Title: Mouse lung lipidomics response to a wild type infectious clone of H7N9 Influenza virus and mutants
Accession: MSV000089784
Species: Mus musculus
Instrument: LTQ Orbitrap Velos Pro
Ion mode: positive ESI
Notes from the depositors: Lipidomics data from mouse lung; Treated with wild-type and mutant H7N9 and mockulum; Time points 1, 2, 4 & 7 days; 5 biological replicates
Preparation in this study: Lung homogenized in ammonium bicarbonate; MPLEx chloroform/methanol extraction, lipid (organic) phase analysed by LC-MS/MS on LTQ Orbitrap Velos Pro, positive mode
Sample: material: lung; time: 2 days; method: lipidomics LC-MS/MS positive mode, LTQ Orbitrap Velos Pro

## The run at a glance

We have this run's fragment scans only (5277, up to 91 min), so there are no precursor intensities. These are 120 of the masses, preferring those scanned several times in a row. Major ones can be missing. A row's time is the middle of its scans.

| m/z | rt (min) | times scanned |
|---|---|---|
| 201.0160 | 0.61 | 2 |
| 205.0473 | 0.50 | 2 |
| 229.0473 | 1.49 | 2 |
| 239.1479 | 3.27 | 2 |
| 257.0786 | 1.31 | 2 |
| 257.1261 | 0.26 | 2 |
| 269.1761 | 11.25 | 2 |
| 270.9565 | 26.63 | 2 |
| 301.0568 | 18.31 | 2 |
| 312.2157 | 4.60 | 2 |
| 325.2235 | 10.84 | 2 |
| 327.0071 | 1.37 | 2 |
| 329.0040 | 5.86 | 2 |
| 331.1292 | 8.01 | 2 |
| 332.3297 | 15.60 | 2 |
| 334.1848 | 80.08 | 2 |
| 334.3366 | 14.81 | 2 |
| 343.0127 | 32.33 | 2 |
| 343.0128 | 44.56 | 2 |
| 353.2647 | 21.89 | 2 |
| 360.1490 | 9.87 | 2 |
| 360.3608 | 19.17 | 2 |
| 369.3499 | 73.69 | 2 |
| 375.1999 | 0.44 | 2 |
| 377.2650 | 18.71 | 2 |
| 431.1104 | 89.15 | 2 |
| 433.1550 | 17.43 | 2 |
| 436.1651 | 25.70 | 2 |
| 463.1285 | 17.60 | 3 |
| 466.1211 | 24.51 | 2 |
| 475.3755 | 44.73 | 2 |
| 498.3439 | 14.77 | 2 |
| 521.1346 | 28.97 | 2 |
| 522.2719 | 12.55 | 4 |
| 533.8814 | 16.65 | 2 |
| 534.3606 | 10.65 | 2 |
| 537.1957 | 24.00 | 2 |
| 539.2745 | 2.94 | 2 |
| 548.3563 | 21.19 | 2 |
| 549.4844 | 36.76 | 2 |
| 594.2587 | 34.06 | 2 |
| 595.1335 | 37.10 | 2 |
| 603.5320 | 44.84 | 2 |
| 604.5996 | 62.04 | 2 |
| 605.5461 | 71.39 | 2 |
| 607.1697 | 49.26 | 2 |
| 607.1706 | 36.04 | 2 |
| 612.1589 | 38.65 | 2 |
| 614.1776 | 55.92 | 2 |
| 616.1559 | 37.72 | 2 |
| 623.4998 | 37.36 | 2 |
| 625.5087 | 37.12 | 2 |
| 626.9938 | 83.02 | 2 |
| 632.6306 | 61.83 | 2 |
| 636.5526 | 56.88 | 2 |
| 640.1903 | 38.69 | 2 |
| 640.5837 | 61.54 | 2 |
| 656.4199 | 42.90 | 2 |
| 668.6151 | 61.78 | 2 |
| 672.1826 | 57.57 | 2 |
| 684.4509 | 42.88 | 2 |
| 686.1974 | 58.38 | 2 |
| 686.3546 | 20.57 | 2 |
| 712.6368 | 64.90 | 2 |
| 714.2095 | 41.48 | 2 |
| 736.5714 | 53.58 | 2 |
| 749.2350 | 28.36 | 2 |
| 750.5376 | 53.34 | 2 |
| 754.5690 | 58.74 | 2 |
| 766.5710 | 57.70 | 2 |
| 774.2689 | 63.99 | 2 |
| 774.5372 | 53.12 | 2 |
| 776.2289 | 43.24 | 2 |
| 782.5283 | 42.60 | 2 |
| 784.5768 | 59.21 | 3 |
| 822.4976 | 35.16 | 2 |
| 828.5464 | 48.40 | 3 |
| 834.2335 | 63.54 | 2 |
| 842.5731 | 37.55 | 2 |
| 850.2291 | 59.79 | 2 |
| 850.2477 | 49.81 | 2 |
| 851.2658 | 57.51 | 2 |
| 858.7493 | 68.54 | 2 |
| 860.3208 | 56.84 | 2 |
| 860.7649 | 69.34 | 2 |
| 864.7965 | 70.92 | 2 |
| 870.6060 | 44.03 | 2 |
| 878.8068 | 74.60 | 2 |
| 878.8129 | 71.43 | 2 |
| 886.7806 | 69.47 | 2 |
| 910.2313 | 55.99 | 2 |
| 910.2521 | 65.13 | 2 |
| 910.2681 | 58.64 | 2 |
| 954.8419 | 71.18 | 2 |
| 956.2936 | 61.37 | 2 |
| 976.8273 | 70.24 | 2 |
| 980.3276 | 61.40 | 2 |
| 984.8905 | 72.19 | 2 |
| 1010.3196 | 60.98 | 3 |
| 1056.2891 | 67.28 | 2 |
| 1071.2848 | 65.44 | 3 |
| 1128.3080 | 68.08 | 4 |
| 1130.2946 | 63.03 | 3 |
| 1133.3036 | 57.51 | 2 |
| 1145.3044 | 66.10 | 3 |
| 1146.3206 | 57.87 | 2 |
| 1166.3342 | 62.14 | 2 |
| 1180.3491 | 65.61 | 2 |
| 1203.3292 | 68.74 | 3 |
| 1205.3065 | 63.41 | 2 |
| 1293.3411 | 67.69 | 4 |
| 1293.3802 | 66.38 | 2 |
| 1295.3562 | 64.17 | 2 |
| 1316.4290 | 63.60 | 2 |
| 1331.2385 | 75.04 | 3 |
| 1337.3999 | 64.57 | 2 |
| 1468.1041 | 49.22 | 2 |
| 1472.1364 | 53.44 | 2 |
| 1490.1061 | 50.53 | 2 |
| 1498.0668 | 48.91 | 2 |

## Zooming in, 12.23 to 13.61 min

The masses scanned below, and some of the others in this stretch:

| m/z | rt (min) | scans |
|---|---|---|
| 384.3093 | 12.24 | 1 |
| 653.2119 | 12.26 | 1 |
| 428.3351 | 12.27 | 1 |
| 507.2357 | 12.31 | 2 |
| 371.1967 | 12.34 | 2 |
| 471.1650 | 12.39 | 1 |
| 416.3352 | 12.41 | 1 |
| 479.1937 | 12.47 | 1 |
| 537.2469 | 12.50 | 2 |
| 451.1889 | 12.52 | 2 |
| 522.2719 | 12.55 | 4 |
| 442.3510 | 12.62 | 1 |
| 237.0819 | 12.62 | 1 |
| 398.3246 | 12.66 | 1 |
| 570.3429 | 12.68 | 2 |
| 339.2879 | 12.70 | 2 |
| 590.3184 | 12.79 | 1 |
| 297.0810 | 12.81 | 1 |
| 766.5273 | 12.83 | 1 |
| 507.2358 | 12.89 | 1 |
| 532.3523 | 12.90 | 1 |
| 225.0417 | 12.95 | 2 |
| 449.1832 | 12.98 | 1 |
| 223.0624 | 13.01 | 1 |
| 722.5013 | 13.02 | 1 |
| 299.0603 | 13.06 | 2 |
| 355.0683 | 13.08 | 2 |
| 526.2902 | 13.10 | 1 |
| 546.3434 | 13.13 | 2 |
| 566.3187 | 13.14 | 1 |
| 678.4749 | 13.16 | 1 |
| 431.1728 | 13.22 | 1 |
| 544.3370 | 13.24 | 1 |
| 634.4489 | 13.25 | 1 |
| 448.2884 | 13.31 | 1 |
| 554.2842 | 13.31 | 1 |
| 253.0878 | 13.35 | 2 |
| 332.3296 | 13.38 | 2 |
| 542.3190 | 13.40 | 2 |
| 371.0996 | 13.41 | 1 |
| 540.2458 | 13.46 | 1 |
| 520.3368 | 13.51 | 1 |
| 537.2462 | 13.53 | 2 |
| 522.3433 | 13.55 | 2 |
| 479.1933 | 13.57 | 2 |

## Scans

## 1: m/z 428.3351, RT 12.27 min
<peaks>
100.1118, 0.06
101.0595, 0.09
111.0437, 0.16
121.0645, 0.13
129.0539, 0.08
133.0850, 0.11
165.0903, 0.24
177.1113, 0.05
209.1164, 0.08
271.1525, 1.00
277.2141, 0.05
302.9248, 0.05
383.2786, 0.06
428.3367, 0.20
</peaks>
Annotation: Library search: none. Candidate ion formulas, none certain: C24H46NO5+ 0.87. If C24H46NO5+: assigned ions: 383.2786 C22H39O5+, 271.1525 C14H23O5+, 209.1164 C12H17O3+, 165.0903 C10H13O2+, 129.0539 C6H9O3+, 121.0645 C8H9O+, 111.0437 C6H7O2+, 101.0595 C5H9O2+, 100.1118 C6H14N+.

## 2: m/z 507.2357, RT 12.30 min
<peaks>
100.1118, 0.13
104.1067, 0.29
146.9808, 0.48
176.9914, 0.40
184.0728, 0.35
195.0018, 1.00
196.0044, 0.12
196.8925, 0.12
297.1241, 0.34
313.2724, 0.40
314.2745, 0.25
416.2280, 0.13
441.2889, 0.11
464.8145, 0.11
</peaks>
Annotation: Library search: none. No formula scored well. Low-mass fragments fit 104.1067 C5H14NO+, 100.1118 C6H14N+.

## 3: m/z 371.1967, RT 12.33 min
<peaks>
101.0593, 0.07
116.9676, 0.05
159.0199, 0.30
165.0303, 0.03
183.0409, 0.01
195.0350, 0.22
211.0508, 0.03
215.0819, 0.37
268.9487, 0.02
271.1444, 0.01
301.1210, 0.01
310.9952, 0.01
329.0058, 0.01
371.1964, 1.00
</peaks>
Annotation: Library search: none. Candidate ion formulas, none certain: C19H32O5P+ 0.17.

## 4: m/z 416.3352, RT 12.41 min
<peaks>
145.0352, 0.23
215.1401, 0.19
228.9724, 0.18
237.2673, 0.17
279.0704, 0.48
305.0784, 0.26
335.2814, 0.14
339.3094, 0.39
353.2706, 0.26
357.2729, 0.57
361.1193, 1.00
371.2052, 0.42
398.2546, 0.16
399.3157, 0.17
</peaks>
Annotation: Tentative composition C23H46NO5+. This scan alone may not settle the call. Much of the strong signal is not assigned to this ion.

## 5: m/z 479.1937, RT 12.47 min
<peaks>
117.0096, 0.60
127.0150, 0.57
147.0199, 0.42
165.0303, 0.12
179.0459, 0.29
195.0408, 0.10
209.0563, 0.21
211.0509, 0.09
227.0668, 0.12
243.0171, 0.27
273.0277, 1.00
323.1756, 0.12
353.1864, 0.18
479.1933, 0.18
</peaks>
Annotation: Likely formula C21H36O8P2 ([M+H]+, ion C21H37O8P2+).
Assigned peaks:
479.1933 C21H37O8P2+ (precursor)
353.1864 C19H30O4P+
323.1756 C18H28O3P+
273.0277 C7H15O7P2+
243.0171 C6H13O6P2+
211.0509 C10H12O3P+
209.0563 C7H14O5P+
195.0408 C6H12O5P+
179.0459 C6H12O4P+
165.0303 C5H10O4P+
147.0199 C5H8O3P+
127.0150 C2H8O4P+
Ranked candidates for C21H36O8P2 [M+H]+:
COP(=O)(OC)OCC1(CO)COP(Oc2ccc(C(C)(C)C)cc2C(C)(C)C)OC1 (in silico) 0.13
something else 0.87

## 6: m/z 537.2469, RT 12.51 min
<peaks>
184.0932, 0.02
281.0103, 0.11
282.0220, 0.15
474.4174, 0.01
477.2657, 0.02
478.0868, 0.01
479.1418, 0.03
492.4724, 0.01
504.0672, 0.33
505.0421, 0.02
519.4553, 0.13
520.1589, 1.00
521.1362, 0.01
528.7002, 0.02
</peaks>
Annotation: Reads as siloxane background ion. This scan alone may not settle the call.

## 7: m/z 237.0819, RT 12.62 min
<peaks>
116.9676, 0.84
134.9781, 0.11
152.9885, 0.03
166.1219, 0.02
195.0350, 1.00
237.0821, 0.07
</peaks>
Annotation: Reads as inorganic or metal-containing ion.

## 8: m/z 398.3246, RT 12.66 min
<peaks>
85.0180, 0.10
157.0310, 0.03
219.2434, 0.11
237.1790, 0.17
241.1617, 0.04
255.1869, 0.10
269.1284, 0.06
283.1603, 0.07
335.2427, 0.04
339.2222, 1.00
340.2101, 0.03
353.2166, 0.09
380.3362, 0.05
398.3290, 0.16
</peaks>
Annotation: Composition C23H44NO4+; not identified further. This scan alone may not settle the call. Much of the strong signal is not assigned to this ion.

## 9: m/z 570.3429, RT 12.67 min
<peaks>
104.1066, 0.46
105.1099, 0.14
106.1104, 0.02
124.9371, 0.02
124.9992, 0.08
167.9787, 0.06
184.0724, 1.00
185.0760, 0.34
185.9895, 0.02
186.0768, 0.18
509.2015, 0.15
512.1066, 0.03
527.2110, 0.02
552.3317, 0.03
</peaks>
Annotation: A weak lead: LPC 22:6, C30H50NO7P, [M+H]+. The selected precursor is its M+2 isotope peak.

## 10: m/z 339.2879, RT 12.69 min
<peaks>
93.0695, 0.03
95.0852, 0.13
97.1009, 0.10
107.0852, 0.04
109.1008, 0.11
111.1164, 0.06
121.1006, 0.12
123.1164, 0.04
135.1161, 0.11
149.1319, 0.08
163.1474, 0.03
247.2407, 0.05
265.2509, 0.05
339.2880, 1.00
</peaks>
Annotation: Composition C21H39O3+; not identified further.
Assigned peaks:
339.2880 C21H39O3+ (precursor)
265.2509 C18H33O+
247.2407 C18H31+
163.1474 C12H19+
149.1319 C11H17+
135.1161 C10H15+
123.1164 C9H15+
121.1006 C9H13+
111.1164 C8H15+
109.1008 C8H13+
107.0852 C8H11+
97.1009 C7H13+
95.0852 C7H11+
93.0695 C7H9+

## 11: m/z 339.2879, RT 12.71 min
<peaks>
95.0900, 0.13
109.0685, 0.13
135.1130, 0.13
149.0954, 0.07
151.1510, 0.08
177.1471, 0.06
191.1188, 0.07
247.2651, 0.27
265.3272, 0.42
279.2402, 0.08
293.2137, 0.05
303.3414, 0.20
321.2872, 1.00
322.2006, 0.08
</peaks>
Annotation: Composition C21H39O3+; not identified further. This scan alone may not settle the call. Much of the strong signal is not assigned to this ion.

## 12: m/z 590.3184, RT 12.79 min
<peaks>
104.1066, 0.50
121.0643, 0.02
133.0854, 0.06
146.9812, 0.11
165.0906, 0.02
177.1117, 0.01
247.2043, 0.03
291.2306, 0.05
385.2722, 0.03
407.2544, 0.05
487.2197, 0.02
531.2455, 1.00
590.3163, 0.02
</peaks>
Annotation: Likely the lipid LPC 22:6 (C30H50NO7P, [M+Na]+).
Assigned peaks:
590.3163 C30H50NNaO7P+ (precursor)
531.2455 C27H41NaO7P+
291.2306 C19H31O2+
146.9812 C2H5NaO4P+
104.1066 C5H14NO+

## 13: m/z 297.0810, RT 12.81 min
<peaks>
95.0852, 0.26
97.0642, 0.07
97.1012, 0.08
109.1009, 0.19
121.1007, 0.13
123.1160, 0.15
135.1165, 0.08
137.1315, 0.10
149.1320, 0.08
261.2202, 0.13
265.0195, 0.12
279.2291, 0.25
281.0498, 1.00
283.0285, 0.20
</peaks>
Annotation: Reads as siloxane background ion.

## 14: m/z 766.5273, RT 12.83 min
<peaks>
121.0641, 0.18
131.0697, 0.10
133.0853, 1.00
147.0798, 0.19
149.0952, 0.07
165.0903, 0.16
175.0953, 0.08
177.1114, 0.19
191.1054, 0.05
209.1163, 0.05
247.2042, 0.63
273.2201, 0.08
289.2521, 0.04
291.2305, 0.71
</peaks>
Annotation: Tentatively CCCCCCCCCc1ccc(OCCOCCOCCOCCOCCOCCOCCOCCOCCOCCOCCOCCO)cc1 or a related isomer (C39H72O13, [M+NH4]+). Likely class: Phenol ethers.
Assigned peaks:
291.2305 C19H31O2+
289.2521 C20H33O+
273.2201 C19H29O+
247.2042 C17H27O+
209.1163 C12H17O3+
191.1054 C12H15O2+
177.1114 C8H17O4+
175.0953 C8H15O4+
165.0903 C10H13O2+
149.0952 C10H13O+
147.0798 C10H11O+
133.0853 C6H13O3+
131.0697 C6H11O3+
121.0641 C8H9O+
Ranked candidates for C39H72O13 [M+NH4]+:
CCCCCCCCCc1ccc(OCCOCCOCCOCCOCCOCCOCCOCCOCCOCCOCCOCCO)cc1 0.23
CCC(C)CCC(CC)c1ccc(OCCOCCOCCOCCOCCOCCOCCOCCOCCOCCOCCOCCO)cc1 0.04
CCCCCCC(C)(C)c1ccc(OCCOCCOCCOCCOCCOCCOCCOCCOCCOCCOCCOCCO)cc1 0.03
something else 0.70

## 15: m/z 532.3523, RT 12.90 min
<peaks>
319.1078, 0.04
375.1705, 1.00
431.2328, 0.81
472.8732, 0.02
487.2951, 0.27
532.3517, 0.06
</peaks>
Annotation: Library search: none. Candidate ion formulas, none certain: C31H51NO4P+ 0.20. Losses from the precursor: C2H7N to 487.2951.

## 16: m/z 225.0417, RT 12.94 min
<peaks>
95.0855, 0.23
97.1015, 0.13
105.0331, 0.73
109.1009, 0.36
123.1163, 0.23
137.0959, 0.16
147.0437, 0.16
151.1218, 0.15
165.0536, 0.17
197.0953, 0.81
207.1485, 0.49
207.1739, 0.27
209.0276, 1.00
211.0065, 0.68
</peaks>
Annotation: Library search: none. No formula scored well.

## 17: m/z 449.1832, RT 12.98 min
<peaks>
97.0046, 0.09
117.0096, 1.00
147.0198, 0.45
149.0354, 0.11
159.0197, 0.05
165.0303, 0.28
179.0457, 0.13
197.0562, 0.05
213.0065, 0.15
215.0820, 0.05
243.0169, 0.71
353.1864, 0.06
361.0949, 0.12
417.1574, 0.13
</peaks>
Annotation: Tentative composition C20H35O7P2+.
Assigned peaks:
417.1574 C19H31O6P2+
361.0949 C15H23O6P2+
353.1864 C19H30O4P+
243.0169 C6H13O6P2+
215.0820 C10H16O3P+
213.0065 C5H11O5P2+
179.0457 C6H12O4P+
165.0303 C5H10O4P+
159.0197 C6H8O3P+
149.0354 C5H10O3P+
147.0198 C5H8O3P+
97.0046 CH6O3P+

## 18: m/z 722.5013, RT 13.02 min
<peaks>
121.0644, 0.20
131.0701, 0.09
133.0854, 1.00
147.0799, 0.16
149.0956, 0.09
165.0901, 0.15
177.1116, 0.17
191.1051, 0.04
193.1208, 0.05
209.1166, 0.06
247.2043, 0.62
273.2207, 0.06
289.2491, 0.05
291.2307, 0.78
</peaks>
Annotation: Tentatively CCCCCCCCCc1ccc(OCCOCCOCCOCCOCCOCCOCCOCCOCCOCCOCCO)cc1 or a related isomer (C37H68O12, [M+NH4]+).
Assigned peaks:
291.2307 C19H31O2+
273.2207 C19H29O+
247.2043 C17H27O+
209.1166 C12H17O3+
193.1208 C12H17O2+
191.1051 C12H15O2+
177.1116 C8H17O4+
165.0901 C10H13O2+
149.0956 C10H13O+
147.0799 C10H11O+
133.0854 C6H13O3+
131.0701 C6H11O3+
121.0644 C8H9O+
Ranked candidates for C37H68O12 [M+NH4]+:
CCCCCCCCCc1ccc(OCCOCCOCCOCCOCCOCCOCCOCCOCCOCCOCCO)cc1 0.22
CCCCCCC(C)(C)c1ccc(OCCOCCOCCOCCOCCOCCOCCOCCOCCOCCOCCO)cc1 0.05
CCC(C)CCC(CC)c1ccc(OCCOCCOCCOCCOCCOCCOCCOCCOCCOCCOCCO)cc1 0.05
CCCCCC(C)(CC)c1ccc(OCCOCCOCCOCCOCCOCCOCCOCCOCCOCCOCCO)cc1 0.04
something else 0.64

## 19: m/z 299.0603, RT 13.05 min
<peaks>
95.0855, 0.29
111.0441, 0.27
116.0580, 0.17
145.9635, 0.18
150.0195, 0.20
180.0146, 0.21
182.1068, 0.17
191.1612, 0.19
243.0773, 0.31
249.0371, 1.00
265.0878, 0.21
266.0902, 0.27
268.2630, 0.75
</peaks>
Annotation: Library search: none. No formula scored well. Low-mass fragments fit 111.0441 C6H7O2+, 95.0855 C7H11+.

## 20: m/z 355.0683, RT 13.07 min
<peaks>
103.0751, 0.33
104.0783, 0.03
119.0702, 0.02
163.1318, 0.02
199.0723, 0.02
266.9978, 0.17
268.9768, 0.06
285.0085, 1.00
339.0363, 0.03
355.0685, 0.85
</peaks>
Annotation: Reads as siloxane background ion.

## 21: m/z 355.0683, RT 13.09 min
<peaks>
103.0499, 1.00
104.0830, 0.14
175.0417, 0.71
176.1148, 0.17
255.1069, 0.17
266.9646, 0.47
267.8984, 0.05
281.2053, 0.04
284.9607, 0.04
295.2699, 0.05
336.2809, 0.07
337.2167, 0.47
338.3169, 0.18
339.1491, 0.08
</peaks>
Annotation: Reads as siloxane background ion. This scan alone may not settle the call.

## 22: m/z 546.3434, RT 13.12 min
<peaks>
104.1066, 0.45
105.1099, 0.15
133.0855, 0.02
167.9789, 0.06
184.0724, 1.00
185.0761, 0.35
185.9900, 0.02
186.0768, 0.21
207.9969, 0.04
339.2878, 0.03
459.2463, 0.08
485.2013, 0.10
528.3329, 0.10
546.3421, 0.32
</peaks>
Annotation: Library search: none. No formula scored well. Losses from the precursor: H2O to 528.3329. Low-mass fragments fit 104.1066 C5H14NO+.

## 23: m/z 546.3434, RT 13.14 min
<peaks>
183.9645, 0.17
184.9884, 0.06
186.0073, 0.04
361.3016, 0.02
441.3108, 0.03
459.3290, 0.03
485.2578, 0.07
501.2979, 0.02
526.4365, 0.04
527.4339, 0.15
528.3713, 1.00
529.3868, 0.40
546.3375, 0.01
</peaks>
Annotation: Tentative composition C28H51NO7P+. The selected precursor is its M+2 isotope peak.

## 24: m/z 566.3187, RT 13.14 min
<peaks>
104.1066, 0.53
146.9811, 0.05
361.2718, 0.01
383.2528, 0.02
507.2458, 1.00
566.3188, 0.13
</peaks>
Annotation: Likely the lipid LPC 20:4 (C28H50NO7P, [M+Na]+).
Assigned peaks:
566.3188 C28H50NNaO7P+ (precursor)
507.2458 C25H41NaO7P+
146.9811 C2H5NaO4P+
104.1066 C5H14NO+

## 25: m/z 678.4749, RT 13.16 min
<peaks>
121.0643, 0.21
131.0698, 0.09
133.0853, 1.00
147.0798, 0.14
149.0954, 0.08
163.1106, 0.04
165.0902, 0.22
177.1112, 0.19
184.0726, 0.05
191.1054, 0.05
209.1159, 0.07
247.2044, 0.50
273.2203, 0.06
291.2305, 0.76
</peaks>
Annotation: Tentatively CCCCCCCCCc1ccc(OCCOCCOCCOCCOCCOCCOCCOCCOCCOCCO)cc1 or a related isomer (C35H64O11, [M+NH4]+). Likely class: Phenol ethers.
Assigned peaks:
291.2305 C19H31O2+
273.2203 C19H29O+
247.2044 C17H27O+
209.1159 C12H17O3+
191.1054 C12H15O2+
177.1112 C8H17O4+
165.0902 C10H13O2+
163.1106 C11H15O+
149.0954 C10H13O+
147.0798 C10H11O+
133.0853 C6H13O3+
131.0698 C6H11O3+
121.0643 C8H9O+
Ranked candidates for C35H64O11 [M+NH4]+:
CCCCCCCCCc1ccc(OCCOCCOCCOCCOCCOCCOCCOCCOCCOCCO)cc1 0.18
CC(C)CC(C)CC(C)c1ccc(OCCOCCOCCOCCOCCOCCOCCOCCOCCOCCO)cc1 0.06
CCC(C)CCC(CC)c1ccc(OCCOCCOCCOCCOCCOCCOCCOCCOCCOCCO)cc1 0.06
CCCCCCC(C)(C)c1ccc(OCCOCCOCCOCCOCCOCCOCCOCCOCCOCCO)cc1 0.04
CC(C)CCCCCCc1ccc(OCCOCCOCCOCCOCCOCCOCCOCCOCCOCCO)cc1 0.03
something else 0.63

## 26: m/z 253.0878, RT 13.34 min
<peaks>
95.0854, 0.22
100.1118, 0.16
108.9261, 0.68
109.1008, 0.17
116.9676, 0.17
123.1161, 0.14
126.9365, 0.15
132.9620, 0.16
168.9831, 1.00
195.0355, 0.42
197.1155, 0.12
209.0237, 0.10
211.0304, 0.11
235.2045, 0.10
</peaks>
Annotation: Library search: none. No formula scored well. Low-mass fragments fit 123.1161 C9H15+, 109.1008 C8H13+, 95.0854 C7H11+.

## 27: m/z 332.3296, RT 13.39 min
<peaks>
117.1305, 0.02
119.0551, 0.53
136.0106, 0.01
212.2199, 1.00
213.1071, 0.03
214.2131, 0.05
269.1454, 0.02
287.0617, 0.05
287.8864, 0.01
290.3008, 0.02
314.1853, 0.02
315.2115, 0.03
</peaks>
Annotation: Composition C23H42N+; not identified further. This scan alone may not settle the call. Much of the strong signal is not assigned to this ion.

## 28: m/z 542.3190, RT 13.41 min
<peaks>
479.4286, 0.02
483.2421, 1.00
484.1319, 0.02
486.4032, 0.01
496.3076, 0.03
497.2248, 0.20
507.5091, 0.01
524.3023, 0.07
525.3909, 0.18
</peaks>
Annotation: Composition C26H50NNaO7P+; not identified further. This scan alone may not settle the call. Much of the strong signal is not assigned to this ion.

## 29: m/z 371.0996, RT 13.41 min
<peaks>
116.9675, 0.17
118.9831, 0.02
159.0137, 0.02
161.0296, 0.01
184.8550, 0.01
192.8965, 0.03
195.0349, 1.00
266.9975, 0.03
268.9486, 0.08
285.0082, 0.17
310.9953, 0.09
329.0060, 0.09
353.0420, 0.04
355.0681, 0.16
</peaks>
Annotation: Reads as siloxane background ion. This scan alone may not settle the call.

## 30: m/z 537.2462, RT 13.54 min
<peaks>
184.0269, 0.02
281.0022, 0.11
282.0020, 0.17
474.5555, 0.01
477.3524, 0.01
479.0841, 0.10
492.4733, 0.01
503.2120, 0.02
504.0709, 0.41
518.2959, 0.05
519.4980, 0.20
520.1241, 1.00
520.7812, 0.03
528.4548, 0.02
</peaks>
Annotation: Reads as siloxane background ion. This scan alone may not settle the call.

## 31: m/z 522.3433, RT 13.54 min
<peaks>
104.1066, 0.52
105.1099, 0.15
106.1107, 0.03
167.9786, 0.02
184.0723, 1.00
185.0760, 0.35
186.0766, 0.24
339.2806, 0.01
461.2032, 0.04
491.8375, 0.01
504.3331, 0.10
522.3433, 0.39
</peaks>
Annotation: Likely the lipid LPC 18:2 (C26H50NO7P, [M+H]+). The selected precursor is its M+2 isotope peak.

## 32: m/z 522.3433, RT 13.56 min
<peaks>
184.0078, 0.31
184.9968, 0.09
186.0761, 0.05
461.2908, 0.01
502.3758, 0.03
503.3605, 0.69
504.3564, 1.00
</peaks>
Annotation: Composition C26H51NO7P+; not identified further. The selected precursor is its M+2 isotope peak.

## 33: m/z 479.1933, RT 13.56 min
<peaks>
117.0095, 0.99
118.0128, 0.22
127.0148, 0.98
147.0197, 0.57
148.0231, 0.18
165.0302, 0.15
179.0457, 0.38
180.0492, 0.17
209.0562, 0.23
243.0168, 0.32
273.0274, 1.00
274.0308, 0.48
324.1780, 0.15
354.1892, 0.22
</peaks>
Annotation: Likely formula C21H36O8P2 ([M+H]+, ion C21H37O8P2+).
Assigned peaks:
273.0274 C7H15O7P2+
243.0168 C6H13O6P2+
209.0562 C7H14O5P+
179.0457 C6H12O4P+
165.0302 C5H10O4P+
147.0197 C5H8O3P+
127.0148 C2H8O4P+
Ranked candidates for C21H36O8P2 [M+H]+:
COP(=O)(OC)OCC1(CO)COP(Oc2ccc(C(C)(C)C)cc2C(C)(C)C)OC1 (in silico) 0.13
something else 0.87

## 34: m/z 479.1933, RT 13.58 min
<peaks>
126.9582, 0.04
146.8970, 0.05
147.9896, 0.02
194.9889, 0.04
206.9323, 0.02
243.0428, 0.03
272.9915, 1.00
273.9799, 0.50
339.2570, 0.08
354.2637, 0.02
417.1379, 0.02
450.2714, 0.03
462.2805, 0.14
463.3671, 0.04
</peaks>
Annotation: Likely formula C21H36O8P2 ([M+H]+, ion C21H37O8P2+). This scan alone may not settle the call.
Assigned peaks:
272.9915 C6H11O8P2+
Ranked candidates for C21H36O8P2 [M+H]+:
COP(=O)(OC)OCC1(CO)COP(Oc2ccc(C(C)(C)C)cc2C(C)(C)C)OC1 (in silico) 0.10
something else 0.90

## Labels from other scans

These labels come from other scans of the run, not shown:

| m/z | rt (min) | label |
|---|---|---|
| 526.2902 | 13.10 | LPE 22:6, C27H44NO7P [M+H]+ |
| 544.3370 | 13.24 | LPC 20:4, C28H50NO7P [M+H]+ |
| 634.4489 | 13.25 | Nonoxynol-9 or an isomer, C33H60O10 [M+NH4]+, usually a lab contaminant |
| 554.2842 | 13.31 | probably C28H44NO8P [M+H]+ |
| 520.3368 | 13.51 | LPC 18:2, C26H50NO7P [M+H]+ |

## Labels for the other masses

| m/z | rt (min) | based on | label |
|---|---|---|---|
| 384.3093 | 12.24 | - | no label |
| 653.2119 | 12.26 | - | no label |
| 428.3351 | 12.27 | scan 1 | no label |
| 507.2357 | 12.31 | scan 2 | no label |
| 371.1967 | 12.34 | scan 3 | no label |
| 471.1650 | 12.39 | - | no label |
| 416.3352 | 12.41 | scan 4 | tentatively C23H46NO5+ (the spectrum may be mixed) |
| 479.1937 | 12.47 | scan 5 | probably C21H36O8P2 [M+H]+ |
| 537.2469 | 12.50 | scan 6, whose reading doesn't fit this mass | no label |
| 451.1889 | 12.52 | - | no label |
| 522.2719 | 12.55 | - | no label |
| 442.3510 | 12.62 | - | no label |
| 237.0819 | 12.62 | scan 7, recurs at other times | probably an inorganic or metal-containing ion (perhaps background, or a peak's tail) |
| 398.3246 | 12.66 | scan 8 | probably C23H44NO4+ (the spectrum may be mixed) |
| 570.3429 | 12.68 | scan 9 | perhaps an isotope peak of C30H51NO7P+ |
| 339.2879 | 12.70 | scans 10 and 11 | C21H39O3+ |
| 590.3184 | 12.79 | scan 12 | likely LPC 22:6, C30H50NO7P [M+Na]+ |
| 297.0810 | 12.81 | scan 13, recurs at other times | probably a siloxane background ion (perhaps background, or a peak's tail) |
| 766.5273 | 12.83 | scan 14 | tentatively CCCCCCCCCc1ccc(OCCOCCOCCOCCOCCOCCOCCOCCOCCOCCOCCOCCO)cc1 or an isomer, C39H72O13 [M+NH4]+, usually a lab contaminant |
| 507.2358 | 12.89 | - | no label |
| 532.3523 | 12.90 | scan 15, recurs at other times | no label (perhaps background, or a peak's tail) |
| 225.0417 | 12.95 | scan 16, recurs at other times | no label (perhaps background, or a peak's tail) |
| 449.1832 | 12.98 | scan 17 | tentatively C20H35O7P2+ |
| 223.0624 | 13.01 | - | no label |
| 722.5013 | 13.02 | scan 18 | tentatively CCCCCCCCCc1ccc(OCCOCCOCCOCCOCCOCCOCCOCCOCCOCCOCCO)cc1 or an isomer, C37H68O12 [M+NH4]+, usually a lab contaminant |
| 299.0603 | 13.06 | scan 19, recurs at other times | no label (perhaps background, or a peak's tail) |
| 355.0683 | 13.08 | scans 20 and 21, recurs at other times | probably a siloxane background ion (perhaps background, or a peak's tail) |
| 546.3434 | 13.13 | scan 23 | perhaps an isotope peak of C28H51NO7P+ |
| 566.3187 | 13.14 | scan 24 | likely LPC 20:4, C28H50NO7P [M+Na]+ |
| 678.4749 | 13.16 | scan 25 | tentatively CCCCCCCCCc1ccc(OCCOCCOCCOCCOCCOCCOCCOCCOCCOCCO)cc1 or an isomer, C35H64O11 [M+NH4]+, usually a lab contaminant |
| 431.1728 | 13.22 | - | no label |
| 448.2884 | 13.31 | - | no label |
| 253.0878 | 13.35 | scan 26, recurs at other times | no label (perhaps background, or a peak's tail) |
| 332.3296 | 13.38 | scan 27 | probably C23H42N+ (the spectrum may be mixed) |
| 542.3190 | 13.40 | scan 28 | probably C26H50NNaO7P+ (the spectrum may be mixed) |
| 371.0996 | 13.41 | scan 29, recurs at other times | probably a siloxane background ion (perhaps background, or a peak's tail) |
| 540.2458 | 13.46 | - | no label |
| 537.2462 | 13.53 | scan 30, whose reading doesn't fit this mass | no label |
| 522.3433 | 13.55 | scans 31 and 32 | perhaps an isotope peak of C26H51NO7P+ |
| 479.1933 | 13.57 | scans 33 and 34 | probably C21H36O8P2 [M+H]+ |